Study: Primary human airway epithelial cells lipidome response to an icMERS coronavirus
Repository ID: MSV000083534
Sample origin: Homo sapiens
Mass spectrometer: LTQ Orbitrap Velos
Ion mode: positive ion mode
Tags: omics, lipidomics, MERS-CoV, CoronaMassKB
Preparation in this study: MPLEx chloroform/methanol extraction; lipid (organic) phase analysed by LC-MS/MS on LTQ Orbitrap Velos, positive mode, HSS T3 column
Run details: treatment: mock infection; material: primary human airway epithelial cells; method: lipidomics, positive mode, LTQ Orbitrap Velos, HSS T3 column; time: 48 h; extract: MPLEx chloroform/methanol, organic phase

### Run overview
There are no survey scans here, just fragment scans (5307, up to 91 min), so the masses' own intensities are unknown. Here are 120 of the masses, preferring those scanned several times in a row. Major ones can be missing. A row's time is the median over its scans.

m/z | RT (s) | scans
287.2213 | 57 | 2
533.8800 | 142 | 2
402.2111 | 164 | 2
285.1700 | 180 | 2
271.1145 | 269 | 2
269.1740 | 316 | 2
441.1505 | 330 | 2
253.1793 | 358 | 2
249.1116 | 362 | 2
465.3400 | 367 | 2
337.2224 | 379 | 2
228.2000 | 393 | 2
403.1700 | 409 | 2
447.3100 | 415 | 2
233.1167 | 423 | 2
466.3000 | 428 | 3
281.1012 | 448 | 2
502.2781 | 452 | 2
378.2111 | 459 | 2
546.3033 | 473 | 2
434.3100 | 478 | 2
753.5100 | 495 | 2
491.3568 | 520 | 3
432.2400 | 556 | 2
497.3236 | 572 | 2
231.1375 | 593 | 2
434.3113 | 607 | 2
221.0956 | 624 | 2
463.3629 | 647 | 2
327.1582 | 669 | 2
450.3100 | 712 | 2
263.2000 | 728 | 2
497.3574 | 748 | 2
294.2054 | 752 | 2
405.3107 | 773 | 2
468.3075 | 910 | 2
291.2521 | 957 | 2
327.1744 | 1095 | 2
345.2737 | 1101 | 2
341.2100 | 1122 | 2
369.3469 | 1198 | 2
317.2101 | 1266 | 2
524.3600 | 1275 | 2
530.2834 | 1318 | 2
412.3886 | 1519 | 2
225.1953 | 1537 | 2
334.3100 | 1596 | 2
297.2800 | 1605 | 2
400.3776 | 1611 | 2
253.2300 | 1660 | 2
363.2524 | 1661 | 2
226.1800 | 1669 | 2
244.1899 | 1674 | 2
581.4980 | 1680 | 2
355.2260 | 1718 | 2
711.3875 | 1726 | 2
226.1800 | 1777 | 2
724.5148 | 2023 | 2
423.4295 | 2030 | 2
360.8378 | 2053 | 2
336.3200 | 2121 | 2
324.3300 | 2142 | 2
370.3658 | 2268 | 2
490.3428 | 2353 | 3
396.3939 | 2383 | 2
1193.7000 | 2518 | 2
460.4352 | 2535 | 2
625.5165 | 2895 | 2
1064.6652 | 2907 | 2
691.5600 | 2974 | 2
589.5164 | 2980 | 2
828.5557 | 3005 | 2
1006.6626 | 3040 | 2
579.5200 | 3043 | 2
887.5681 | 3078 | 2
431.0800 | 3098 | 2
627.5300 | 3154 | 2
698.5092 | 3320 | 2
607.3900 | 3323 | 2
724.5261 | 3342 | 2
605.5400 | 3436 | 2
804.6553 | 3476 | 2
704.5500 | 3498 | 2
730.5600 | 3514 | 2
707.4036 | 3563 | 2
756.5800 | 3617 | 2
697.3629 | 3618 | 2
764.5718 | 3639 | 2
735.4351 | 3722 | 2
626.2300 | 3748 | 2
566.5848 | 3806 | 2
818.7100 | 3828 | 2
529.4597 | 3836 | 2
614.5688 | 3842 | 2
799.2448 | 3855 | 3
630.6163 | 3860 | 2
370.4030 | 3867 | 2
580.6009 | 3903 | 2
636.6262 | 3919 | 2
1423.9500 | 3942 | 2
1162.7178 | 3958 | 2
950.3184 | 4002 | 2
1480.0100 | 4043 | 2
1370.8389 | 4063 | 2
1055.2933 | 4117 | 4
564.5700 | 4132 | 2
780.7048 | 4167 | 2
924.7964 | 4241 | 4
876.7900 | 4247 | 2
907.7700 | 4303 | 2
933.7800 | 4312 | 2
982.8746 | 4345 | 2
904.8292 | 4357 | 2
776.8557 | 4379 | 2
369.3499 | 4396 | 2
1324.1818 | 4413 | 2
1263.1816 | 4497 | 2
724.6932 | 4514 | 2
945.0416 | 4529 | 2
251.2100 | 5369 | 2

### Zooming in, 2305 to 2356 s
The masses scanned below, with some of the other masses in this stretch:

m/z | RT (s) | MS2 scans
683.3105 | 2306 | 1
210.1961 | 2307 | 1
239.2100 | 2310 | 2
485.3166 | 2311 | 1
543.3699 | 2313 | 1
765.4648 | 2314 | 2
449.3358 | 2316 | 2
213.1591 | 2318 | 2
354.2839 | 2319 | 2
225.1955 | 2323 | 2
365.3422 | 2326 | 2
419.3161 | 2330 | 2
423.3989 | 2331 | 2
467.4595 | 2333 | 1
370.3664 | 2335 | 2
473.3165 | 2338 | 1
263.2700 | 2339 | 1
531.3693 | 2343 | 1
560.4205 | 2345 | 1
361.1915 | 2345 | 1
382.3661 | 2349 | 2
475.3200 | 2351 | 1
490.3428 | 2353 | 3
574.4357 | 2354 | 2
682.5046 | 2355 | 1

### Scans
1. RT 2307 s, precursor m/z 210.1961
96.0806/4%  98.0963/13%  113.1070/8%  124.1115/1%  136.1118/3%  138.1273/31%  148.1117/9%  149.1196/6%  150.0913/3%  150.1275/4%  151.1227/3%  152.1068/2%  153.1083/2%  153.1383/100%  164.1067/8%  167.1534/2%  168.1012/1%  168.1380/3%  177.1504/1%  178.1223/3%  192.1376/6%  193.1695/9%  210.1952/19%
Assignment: C12H24N3+; most likely C12H23N3 as [M+H]+. No structure assigned.
Annotated peaks:
- 210.1952: C12H24N3+ (precursor)
- 193.1695: C12H21N2+
- 153.1383: C9H17N2+
- 150.1275: C10H16N+
- 138.1273: C9H16N+
- 113.1070: C6H13N2+
- 98.0963: C6H12N+

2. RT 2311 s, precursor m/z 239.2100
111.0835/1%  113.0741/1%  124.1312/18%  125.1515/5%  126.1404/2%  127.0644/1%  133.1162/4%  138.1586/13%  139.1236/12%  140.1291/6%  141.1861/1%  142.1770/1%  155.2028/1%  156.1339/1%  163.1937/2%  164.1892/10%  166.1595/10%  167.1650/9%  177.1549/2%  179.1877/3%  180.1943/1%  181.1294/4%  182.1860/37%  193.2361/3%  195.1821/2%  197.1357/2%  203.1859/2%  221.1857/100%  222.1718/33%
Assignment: The ion is C14H27N2O+. A better scan would help confirm this. Some main peaks are unassigned, so the spectrum may be mixed.

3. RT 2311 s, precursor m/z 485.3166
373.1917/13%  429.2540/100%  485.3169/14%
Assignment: Best ion formula, uncertain: C30H46O3P+. Class: Benzene and substituted derivatives.
Annotated peaks:
- 485.3169: C30H46O3P+ (precursor)
- 429.2540: C26H38O3P+
- 373.1917: C22H30O3P+

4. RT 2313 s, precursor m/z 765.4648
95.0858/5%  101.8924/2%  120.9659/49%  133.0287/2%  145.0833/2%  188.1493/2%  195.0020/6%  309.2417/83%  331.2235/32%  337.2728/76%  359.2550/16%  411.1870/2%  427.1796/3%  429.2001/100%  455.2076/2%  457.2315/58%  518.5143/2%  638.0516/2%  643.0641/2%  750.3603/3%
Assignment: Best ion formula, uncertain: C40H71NaO10P+.
Annotated peaks:
- 457.2315: C21H39NaO7P+
- 429.2001: C19H35NaO7P+
- 359.2550: C21H36NaO3+
- 337.2728: C21H37O3+
- 331.2235: C19H32NaO3+
- 309.2417: C19H33O3+
- 195.0020: C3H9NaO6P+
- 95.0858: C7H11+

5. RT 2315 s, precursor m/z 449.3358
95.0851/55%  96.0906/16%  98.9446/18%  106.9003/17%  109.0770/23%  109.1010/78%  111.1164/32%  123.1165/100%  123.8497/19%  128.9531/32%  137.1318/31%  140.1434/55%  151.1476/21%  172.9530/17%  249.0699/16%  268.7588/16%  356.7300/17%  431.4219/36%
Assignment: Best ion formula, uncertain: C26H45N2O4+.
Annotated peaks:
- 151.1476: C11H19+
- 140.1434: C9H18N+
- 137.1318: C10H17+
- 123.1165: C9H15+
- 111.1164: C8H15+
- 109.1010: C8H13+
- 95.0851: C7H11+

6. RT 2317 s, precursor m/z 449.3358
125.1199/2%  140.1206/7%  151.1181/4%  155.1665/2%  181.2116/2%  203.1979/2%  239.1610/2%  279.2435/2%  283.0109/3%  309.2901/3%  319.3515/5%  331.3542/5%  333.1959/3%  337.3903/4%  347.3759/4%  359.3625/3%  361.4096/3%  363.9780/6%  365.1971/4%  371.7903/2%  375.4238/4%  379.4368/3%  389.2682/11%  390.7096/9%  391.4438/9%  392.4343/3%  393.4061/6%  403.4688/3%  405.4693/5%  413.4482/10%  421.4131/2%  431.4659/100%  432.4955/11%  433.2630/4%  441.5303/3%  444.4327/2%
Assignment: Best ion formula, uncertain: C26H45N2O4+. A better scan would help confirm this. Some main peaks are unassigned, so the spectrum may be mixed.

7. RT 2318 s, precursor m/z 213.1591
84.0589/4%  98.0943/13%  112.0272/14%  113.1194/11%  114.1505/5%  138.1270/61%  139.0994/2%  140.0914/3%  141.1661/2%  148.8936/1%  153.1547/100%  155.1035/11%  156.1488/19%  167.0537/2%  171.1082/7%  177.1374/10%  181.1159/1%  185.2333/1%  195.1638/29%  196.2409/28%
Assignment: The ion is C11H21N2O2+. A better scan would help confirm this. Some main peaks are unassigned, so the spectrum may be mixed.

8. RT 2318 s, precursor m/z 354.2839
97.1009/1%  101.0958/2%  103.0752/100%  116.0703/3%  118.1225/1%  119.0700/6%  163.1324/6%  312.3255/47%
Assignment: Best ion formula, uncertain: C17H40NO6+.
Annotated peaks:
- 163.1324: C8H19O3+
- 119.0700: C5H11O3+
- 103.0752: C5H11O2+
Ranked candidates for C17H36O6 [M+NH4]+:
- CCCCOCCOCCOCOCCOCCOCCCC (0.30)
- something else (0.70)

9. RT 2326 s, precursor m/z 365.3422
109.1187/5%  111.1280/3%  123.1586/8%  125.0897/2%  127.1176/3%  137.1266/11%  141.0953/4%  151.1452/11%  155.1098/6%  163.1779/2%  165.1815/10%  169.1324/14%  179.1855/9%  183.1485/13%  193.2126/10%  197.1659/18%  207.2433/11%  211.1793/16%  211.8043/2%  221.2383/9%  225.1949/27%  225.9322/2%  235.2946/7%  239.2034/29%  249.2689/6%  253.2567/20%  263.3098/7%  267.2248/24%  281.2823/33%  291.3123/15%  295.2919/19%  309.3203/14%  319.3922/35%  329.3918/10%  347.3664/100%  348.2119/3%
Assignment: The ion is C24H45O2+. A better scan would help confirm this. Some main peaks are unassigned, so the spectrum may be mixed.

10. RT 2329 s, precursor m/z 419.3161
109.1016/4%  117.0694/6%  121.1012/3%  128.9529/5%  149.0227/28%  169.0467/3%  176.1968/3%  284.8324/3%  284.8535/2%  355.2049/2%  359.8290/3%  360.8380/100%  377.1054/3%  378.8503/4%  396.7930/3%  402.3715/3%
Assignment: The ion is C26H43O4+. A better scan would help confirm this. Some main peaks are unassigned, so the spectrum may be mixed.

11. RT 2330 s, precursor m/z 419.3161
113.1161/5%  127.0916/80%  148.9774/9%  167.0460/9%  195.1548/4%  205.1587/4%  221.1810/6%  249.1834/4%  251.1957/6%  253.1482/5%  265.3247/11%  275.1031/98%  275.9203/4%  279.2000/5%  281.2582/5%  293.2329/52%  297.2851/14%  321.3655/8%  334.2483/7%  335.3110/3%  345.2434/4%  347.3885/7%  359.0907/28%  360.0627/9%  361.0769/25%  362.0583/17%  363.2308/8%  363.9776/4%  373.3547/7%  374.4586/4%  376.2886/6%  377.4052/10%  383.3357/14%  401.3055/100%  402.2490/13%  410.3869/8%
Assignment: Best ion formula, uncertain: C26H43O4+. A better scan would help confirm this. Some main peaks are unassigned, so the spectrum may be mixed.

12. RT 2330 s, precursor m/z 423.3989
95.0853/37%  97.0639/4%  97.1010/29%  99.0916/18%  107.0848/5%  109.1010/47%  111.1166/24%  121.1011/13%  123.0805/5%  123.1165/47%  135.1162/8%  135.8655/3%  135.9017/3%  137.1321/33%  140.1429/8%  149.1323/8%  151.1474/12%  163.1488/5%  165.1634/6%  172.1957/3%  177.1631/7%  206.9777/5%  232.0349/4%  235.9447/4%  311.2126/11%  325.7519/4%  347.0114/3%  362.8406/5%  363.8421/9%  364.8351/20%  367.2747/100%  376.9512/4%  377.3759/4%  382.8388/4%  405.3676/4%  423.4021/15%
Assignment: Small ions: 165.1634 C12H21+, 151.1474 C11H19+, 149.1323 C11H17+, 140.1429 C9H18N+, 137.1321 C10H17+, 135.1162 C10H15+, 123.1165 C9H15+, 123.0805 C8H11O+, 121.1011 C9H13+, 111.1166 C8H15+, 109.1010 C8H13+, 107.0848 C8H11+, 99.0916 C5H11N2+, 97.1010 C7H13+, 95.0853 C7H11+. No formula scored well. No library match.

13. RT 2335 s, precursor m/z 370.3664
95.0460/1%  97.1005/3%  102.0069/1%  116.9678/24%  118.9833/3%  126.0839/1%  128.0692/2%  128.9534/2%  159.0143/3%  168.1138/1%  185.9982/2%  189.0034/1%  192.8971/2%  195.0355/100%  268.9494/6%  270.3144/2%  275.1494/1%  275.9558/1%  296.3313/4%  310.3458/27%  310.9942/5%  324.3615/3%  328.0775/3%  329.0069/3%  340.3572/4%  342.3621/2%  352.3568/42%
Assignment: Best ion formula, uncertain: C23H48NO2+. A better scan would help confirm this.

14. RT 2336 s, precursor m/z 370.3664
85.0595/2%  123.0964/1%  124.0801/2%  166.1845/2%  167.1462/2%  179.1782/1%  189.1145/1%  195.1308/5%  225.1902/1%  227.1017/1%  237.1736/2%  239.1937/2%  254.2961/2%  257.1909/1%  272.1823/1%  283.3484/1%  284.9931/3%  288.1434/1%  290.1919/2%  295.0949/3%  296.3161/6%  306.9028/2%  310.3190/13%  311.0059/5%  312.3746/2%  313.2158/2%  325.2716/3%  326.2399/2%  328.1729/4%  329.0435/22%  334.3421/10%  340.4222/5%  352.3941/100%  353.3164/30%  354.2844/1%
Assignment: Best ion formula, uncertain: C23H48NO2+. Some main peaks are unassigned, so the spectrum may be mixed.

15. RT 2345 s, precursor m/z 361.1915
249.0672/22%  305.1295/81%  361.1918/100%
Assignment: Best ion formula, uncertain: C21H30O3P+. Class: Benzene and substituted derivatives.
Annotated peaks:
- 361.1918: C21H30O3P+ (precursor)
- 305.1295: C17H22O3P+
- 249.0672: C13H14O3P+
Ranked candidates for C21H29O3P [M+H]+:
- CC(C)(C)c1ccc(OP(C)(=O)Oc2ccc(C(C)(C)C)cc2)cc1 (0.16)
- CC(C)(C)c1ccccc1OP(C)(=O)Oc1ccccc1C(C)(C)C (in silico) (0.03)
- something else (0.81)

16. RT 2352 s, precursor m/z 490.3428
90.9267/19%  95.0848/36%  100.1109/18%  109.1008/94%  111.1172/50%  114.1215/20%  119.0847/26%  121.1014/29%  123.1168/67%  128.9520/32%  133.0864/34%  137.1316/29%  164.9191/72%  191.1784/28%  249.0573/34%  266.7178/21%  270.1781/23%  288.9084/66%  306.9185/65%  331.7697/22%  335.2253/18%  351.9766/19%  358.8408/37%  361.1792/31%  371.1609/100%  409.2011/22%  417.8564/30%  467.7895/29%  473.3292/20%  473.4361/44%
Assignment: Small ions: 137.1316 C10H17+, 133.0864 C6H13O3+, 123.1168 C9H15+, 121.1014 C9H13+, 119.0847 C9H11+, 111.1172 C8H15+, 109.1008 C8H13+, 95.0848 C7H11+. Often a marker: 133.0864 (polyethylene glycol unit); isomers are possible. No formula scored well. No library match.

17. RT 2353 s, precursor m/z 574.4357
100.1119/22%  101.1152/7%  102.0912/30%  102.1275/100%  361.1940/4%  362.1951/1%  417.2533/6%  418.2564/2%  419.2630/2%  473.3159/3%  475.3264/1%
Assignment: Small ions: 102.1275 C6H16N+, 102.0912 C5H12NO+, 100.1119 C6H14N+. Ranked ion formulas (unconfirmed): C35H61NO3P+, score 0.18. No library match.

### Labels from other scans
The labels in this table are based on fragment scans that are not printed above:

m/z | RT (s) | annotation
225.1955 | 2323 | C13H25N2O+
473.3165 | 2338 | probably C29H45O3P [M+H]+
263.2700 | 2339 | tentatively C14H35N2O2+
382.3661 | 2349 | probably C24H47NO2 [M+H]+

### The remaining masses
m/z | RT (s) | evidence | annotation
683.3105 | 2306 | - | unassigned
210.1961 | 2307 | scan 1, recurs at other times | probably C12H23N3 [M+H]+ (perhaps background, or a peak's tail)
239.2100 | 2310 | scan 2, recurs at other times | probably C14H27N2O+ (the spectrum may be mixed) (perhaps background, or a peak's tail)
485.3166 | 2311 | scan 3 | tentatively C30H46O3P+
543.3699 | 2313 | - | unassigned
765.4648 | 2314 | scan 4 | tentatively C40H71NaO10P+
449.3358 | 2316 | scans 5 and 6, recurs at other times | tentatively C26H45N2O4+ (perhaps background, or a peak's tail)
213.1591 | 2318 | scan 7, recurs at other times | probably C11H21N2O2+ (the spectrum may be mixed) (perhaps background, or a peak's tail)
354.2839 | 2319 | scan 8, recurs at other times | tentatively C17H40NO6+ (perhaps background, or a peak's tail)
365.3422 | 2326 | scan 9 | probably C24H45O2+ (the spectrum may be mixed)
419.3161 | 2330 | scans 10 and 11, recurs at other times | probably C26H43O4+ (the spectrum may be mixed) (perhaps background, or a peak's tail)
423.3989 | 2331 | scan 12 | unassigned
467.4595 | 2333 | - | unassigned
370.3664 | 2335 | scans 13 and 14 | tentatively C23H48NO2+
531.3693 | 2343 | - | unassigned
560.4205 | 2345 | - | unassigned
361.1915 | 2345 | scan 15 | tentatively C21H30O3P+
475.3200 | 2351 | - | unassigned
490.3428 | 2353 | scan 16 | unassigned
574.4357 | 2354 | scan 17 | unassigned
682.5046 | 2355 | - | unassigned